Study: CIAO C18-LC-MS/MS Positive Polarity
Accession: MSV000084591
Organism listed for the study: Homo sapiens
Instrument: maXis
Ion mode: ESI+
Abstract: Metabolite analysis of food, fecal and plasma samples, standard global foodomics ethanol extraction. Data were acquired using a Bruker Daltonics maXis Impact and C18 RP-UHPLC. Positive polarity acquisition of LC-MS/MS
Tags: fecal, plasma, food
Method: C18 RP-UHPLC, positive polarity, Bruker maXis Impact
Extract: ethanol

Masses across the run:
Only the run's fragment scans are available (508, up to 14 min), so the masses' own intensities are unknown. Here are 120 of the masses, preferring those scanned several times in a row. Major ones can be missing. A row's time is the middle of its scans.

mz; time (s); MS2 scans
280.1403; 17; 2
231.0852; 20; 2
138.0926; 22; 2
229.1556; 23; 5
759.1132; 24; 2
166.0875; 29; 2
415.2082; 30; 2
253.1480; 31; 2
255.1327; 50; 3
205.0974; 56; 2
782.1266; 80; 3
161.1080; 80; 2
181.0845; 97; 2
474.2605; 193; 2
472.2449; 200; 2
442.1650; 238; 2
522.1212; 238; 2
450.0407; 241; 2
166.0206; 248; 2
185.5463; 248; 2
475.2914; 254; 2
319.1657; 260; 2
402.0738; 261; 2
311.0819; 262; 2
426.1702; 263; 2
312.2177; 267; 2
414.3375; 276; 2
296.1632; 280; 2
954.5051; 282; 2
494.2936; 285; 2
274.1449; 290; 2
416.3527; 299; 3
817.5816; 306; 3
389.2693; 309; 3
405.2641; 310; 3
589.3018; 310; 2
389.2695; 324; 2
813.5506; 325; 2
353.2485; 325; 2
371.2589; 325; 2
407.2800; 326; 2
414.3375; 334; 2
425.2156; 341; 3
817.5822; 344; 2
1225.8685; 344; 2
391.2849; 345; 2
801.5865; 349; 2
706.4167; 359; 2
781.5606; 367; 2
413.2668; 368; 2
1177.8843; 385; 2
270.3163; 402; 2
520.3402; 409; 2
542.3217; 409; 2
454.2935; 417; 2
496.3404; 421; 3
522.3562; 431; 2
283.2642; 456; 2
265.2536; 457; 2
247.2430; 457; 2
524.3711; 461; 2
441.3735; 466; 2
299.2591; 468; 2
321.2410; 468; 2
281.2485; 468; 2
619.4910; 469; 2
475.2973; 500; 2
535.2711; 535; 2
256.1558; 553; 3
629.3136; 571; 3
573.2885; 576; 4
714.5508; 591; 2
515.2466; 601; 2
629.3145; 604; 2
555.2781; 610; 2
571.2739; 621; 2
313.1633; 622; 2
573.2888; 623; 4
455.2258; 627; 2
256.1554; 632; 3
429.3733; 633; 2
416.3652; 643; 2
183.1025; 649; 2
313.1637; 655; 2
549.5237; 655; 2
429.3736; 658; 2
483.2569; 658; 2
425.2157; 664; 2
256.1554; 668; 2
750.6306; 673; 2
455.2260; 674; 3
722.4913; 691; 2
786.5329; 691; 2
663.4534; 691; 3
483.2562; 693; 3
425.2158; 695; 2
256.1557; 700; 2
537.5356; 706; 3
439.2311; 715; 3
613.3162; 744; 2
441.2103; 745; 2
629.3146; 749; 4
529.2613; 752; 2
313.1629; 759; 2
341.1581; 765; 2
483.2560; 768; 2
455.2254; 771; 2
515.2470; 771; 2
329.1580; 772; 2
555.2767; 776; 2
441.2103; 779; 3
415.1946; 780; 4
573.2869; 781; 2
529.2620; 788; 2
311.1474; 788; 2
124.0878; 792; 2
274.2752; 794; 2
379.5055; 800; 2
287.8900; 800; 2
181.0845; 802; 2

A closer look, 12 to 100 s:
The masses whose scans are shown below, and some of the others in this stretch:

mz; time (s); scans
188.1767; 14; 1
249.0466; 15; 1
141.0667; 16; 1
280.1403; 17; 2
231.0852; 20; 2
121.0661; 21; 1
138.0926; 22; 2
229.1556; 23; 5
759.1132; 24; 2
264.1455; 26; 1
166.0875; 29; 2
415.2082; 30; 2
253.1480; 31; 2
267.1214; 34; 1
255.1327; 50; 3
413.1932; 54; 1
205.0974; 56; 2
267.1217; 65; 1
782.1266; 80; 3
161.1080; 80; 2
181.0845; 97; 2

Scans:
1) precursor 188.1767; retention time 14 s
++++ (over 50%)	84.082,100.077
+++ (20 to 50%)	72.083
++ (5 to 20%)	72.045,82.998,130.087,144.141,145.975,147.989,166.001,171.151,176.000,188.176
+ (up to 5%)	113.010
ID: C9H22N3O+; most likely C9H21N3O as [M+H]+. No structure assigned. A better scan would help confirm this.
Peaks:
188.176 C9H22N3O+ precursor
171.151 C9H19N2O+
100.077 C5H10NO+
84.082 C5H10N+
72.045 C3H6NO+
Ranked candidates for C9H21N3O [M+H]+:
0.19 N1-Acetylspermidine, CC(=O)NCCCNCCCCN
0.03 N8-Acetylspermidine, CC(=O)NCCCCNCCCN
0.78 not listed

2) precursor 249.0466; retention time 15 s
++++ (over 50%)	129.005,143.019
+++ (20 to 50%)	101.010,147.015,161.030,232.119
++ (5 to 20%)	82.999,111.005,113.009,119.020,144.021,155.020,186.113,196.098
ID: Unknown.

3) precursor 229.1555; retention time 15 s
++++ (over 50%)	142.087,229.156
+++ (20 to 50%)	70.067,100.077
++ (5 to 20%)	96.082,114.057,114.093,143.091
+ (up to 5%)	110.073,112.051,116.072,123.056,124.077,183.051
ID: Tentatively Tmap, CC(C(=O)N1CCCC1C(=O)[O-])[N+](C)(C)C (C11H21N2O3, [M]+).
Peaks:
229.156 C11H21N2O3+ precursor
142.087 C7H12NO2+
124.077 C7H10NO+
116.072 C5H10NO2+
114.093 C6H12NO+
100.077 C5H10NO+
96.082 C6H10N+
Ranked candidates for C11H20N2O3 [M]+:
0.64 Tmap, CC(C(=O)N1CCCC1C(=O)[O-])[N+](C)(C)C
0.36 not listed

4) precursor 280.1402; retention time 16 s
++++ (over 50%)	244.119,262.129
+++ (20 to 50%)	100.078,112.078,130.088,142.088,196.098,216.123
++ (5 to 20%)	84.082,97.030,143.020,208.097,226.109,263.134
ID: C11H22NO7+; most likely C11H21NO7 as [M+H]+. No structure assigned.
Peaks:
244.119 C11H18NO5+
226.109 C11H16NO4+
196.098 C10H14NO3+
142.088 C7H12NO2+
130.088 C6H12NO2+
97.030 C5H5O2+
84.082 C5H10N+

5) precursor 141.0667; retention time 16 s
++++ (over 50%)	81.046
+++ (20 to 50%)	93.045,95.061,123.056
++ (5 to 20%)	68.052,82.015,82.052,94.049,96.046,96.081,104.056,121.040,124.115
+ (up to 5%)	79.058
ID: C6H9N2O2+; most likely C6H8N2O2 as [M+H]+. No structure assigned. A better scan would help confirm this.
Peaks:
123.056 C6H7N2O+
95.061 C5H7N2+
93.045 C5H5N2+
81.046 C4H5N2+
Ranked candidates for C6H8N2O2 [M+H]+:
0.32 imidazole propionate, O=C(O)CCc1c[nH]cn1
0.03 1-hydroxy-3-(1H-imidazol-4-yl)propan-2-one, O=C(CO)Cc1c[nH]cn1
0.65 not listed

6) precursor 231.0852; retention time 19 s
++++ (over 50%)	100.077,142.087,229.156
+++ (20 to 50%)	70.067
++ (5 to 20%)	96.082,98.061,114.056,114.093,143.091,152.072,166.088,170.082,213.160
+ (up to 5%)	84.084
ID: Fragments with one fitting formula: 166.088 C9H12NO2+, 152.072 C8H10NO2+, 114.056 C5H8NO2+, 100.077 C5H10NO+, 98.061 C5H8NO+, 96.082 C6H10N+.

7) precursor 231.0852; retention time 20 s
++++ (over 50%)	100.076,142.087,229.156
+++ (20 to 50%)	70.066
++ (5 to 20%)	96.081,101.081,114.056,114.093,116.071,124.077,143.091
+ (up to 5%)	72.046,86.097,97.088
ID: Fragments with one fitting formula: 114.056 C5H8NO2+, 100.076 C5H10NO+, 96.081 C6H10N+, 70.066 C4H8N+.

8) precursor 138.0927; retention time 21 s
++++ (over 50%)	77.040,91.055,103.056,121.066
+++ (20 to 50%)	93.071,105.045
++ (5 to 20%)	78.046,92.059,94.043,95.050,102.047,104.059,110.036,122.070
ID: Mass differences fit NH3 to 121.066, H2O + NH3 to 103.056, CH3NO to 93.071. Fragments with one fitting formula: 121.066 C8H9O+, 95.050 C6H7O+, 93.071 C7H9+, 91.055 C7H7+.

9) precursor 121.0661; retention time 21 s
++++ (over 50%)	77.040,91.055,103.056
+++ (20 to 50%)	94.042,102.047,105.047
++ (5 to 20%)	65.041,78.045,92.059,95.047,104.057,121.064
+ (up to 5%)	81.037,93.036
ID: Mass differences fit H2O to 103.056, CH2O to 91.055. Fragments with one fitting formula: 103.056 C8H7+, 91.055 C7H7+.

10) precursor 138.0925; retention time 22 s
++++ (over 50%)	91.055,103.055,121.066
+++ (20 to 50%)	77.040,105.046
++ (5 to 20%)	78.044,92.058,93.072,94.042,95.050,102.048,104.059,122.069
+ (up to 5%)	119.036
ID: Mass differences fit NH3 to 121.066, H2O + NH3 to 103.055, CH3NO to 93.072. Fragments with one fitting formula: 121.066 C8H9O+, 95.050 C6H7O+, 91.055 C7H7+.

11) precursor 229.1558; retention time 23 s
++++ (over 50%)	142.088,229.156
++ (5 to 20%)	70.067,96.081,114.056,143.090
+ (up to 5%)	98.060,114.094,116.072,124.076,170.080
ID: Tentatively Tmap, CC(C(=O)N1CCCC1C(=O)[O-])[N+](C)(C)C (C11H21N2O3, [M]+).
Peaks:
229.156 C11H21N2O3+ precursor
142.088 C7H12NO2+
124.076 C7H10NO+
114.056 C5H8NO2+
96.081 C6H10N+
Ranked candidates:
0.68 Tmap, CC(C(=O)N1CCCC1C(=O)[O-])[N+](C)(C)C as [M]+
0.03 C[N+](C)(C)CCC(=O)N1CCCC1C(=O)O as [M]+ (in silico)
0.29 not listed

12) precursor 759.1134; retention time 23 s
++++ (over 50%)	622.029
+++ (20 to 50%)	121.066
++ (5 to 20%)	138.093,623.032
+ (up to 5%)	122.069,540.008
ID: Fragments with one fitting formula: 138.093 C8H12NO+, 121.066 C8H9O+.

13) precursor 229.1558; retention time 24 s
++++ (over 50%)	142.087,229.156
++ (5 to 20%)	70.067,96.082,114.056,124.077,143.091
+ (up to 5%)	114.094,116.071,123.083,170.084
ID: Tentatively Tmap, CC(C(=O)N1CCCC1C(=O)[O-])[N+](C)(C)C (C11H21N2O3, [M]+).
Peaks:
229.156 C11H21N2O3+ precursor
142.087 C7H12NO2+
124.077 C7H10NO+
116.071 C5H10NO2+
114.056 C5H8NO2+
96.082 C6H10N+
Ranked candidates:
0.68 Tmap, CC(C(=O)N1CCCC1C(=O)[O-])[N+](C)(C)C as [M]+
0.03 C[N+](C)(C)CCC(=O)N1CCCC1C(=O)O as [M]+ (in silico)
0.29 not listed

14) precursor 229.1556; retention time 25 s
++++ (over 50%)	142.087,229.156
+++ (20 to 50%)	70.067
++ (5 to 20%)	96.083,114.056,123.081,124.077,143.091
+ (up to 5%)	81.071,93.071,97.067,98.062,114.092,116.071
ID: Tentatively Tmap, CC(C(=O)N1CCCC1C(=O)[O-])[N+](C)(C)C (C11H21N2O3, [M]+).
Peaks:
229.156 C11H21N2O3+ precursor
142.087 C7H12NO2+
124.077 C7H10NO+
116.071 C5H10NO2+
114.056 C5H8NO2+
Ranked candidates:
0.66 Tmap, CC(C(=O)N1CCCC1C(=O)[O-])[N+](C)(C)C as [M]+
0.03 C[N+](C)(C)CCC(=O)N1CCCC1C(=O)O as [M]+ (in silico)
0.31 not listed

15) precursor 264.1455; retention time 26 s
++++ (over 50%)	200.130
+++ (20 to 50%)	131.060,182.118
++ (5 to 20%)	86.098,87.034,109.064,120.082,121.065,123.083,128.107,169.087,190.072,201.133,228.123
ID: Ion formula probably C11H22NO6+.
Peaks:
200.130 C10H18NO3+
190.072 C7H12NO5+
182.118 C10H16NO2+
169.087 C9H13O3+
128.107 C7H14NO+
120.082 C8H10N+
86.098 C5H12N+

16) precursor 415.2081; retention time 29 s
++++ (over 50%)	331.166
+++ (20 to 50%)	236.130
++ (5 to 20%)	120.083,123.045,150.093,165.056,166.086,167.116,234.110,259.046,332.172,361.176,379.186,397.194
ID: Fragments with one fitting formula: 150.093 C9H12NO+.

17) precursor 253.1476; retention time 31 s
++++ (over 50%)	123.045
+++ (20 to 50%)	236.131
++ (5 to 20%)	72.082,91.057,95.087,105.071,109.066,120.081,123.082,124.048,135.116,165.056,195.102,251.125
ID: Fragments with one fitting formula: 120.081 C8H10N+, 72.082 C4H10N+.

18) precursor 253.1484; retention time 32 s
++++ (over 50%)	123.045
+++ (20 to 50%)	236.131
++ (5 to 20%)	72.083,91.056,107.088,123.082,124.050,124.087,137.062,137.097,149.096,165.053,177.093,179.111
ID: Fragments with one fitting formula: 124.087 C6H10N3+.

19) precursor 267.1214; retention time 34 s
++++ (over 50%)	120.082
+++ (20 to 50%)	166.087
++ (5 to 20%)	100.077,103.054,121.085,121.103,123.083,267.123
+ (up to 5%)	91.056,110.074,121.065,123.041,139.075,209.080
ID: Fragments with one fitting formula: 120.082 C8H10N+, 100.077 C5H10NO+.

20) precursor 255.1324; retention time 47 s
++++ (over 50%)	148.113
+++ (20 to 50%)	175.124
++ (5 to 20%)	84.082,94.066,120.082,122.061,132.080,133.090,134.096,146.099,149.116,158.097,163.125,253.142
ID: Ion formula probably C10H20N2NaO4+. Another ion of the same compound would help confirm this. Much of the strong signal is not assigned to this ion.

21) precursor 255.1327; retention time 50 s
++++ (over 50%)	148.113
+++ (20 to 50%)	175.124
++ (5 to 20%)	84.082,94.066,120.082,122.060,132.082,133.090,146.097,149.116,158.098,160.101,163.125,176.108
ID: C12H19N2O4+; most likely C12H18N2O4 as [M+H]+. No structure assigned.
Peaks:
176.108 C11H14NO+
175.124 C11H15N2+
163.125 C10H15N2+
158.098 C11H12N+
148.113 C10H14N+
146.097 C10H12N+
133.090 C9H11N+•
132.082 C9H10N+
122.060 C7H8NO+
120.082 C8H10N+
94.066 C6H8N+
84.082 C5H10N+

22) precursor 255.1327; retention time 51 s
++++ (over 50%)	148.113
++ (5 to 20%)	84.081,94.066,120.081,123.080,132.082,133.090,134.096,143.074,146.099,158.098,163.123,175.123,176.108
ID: C12H19N2O4+; most likely C12H18N2O4 as [M+H]+. No structure assigned.
Peaks:
176.108 C11H14NO+
158.098 C11H12N+
148.113 C10H14N+
133.090 C9H11N+•
132.082 C9H10N+
120.081 C8H10N+
94.066 C6H8N+
84.081 C5H10N+

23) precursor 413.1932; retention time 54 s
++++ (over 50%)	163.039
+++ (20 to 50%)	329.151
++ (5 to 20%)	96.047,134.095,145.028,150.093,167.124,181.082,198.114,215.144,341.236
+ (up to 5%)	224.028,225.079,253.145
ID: C19H29N2O8+; most likely C19H28N2O8 as [M+H]+. No structure assigned.
Peaks:
329.151 C18H21N2O4+
253.145 C14H21O4+
215.144 C15H19O+
198.114 C10H16NO3+
163.039 C9H7O3+
150.093 C9H12NO+
145.028 C9H5O2+
Ranked candidates for C19H28N2O8 [M+H]+:
0.15 O=C(C=Cc1ccc(O)c(O)c1)NCCCCNCC(=O)C(O)C(O)C(O)CO (in silico)
0.85 not listed

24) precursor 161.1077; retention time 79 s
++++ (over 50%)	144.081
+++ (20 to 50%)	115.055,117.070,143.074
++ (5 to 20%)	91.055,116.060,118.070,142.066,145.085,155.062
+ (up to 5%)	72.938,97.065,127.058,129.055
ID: [M+H]+ of C10H12N2, probably Tryptamine, NCCc1c[nH]c2ccccc12. Likely class: Indoles and derivatives.
Peaks:
144.081 C10H10N+
143.074 C10H9N+•
117.070 C9H9+
115.055 C9H7+
91.055 C7H7+
Ranked candidates for C10H12N2 [M+H]+:
0.83 Tryptamine, NCCc1c[nH]c2ccccc12
0.17 not listed

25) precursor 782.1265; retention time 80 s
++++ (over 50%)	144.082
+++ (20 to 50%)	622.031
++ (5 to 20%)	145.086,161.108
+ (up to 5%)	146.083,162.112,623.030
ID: Fragments with one fitting formula: 161.108 C10H13N2+, 144.082 C10H10N+.

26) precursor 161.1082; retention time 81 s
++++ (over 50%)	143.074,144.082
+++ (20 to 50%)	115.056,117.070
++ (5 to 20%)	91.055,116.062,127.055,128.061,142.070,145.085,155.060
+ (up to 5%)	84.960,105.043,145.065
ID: [M+H]+ of C10H12N2, probably Tryptamine, NCCc1c[nH]c2ccccc12.
Peaks:
144.082 C10H10N+
143.074 C10H9N+•
117.070 C9H9+
91.055 C7H7+
Ranked candidates for C10H12N2 [M+H]+:
0.83 Tryptamine, NCCc1c[nH]c2ccccc12
0.17 not listed

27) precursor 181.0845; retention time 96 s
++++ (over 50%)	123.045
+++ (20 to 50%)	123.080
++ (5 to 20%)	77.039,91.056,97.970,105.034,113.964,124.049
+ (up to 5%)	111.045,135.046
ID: No annotation.

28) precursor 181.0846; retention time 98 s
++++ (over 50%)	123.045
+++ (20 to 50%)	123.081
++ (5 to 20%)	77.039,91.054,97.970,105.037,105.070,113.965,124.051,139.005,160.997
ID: Fragments with one fitting formula: 105.070 C8H9+, 77.039 C6H5+.

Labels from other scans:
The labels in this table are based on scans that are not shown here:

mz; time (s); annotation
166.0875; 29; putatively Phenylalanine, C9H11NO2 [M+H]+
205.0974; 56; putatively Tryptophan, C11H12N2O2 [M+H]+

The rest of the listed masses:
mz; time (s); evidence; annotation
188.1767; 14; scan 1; probably C9H21N3O [M+H]+
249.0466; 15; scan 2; unlabelled
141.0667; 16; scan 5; probably C6H8N2O2 [M+H]+
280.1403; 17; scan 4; probably C11H21NO7 [M+H]+
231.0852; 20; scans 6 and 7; unlabelled
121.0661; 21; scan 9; unlabelled
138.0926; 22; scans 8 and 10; unlabelled
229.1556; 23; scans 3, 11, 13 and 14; tentatively Tmap, C11H21N2O3 [M]+
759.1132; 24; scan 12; unlabelled
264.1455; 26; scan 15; tentatively C11H22NO6+
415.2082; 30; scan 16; unlabelled
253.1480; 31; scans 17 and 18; unlabelled
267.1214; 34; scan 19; unlabelled
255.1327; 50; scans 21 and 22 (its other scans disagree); probably C12H18N2O4 [M+H]+
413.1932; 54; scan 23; probably C19H28N2O8 [M+H]+
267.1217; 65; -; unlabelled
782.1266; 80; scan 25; unlabelled
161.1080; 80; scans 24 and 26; likely Tryptamine, C10H12N2 [M+H]+
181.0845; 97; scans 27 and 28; unlabelled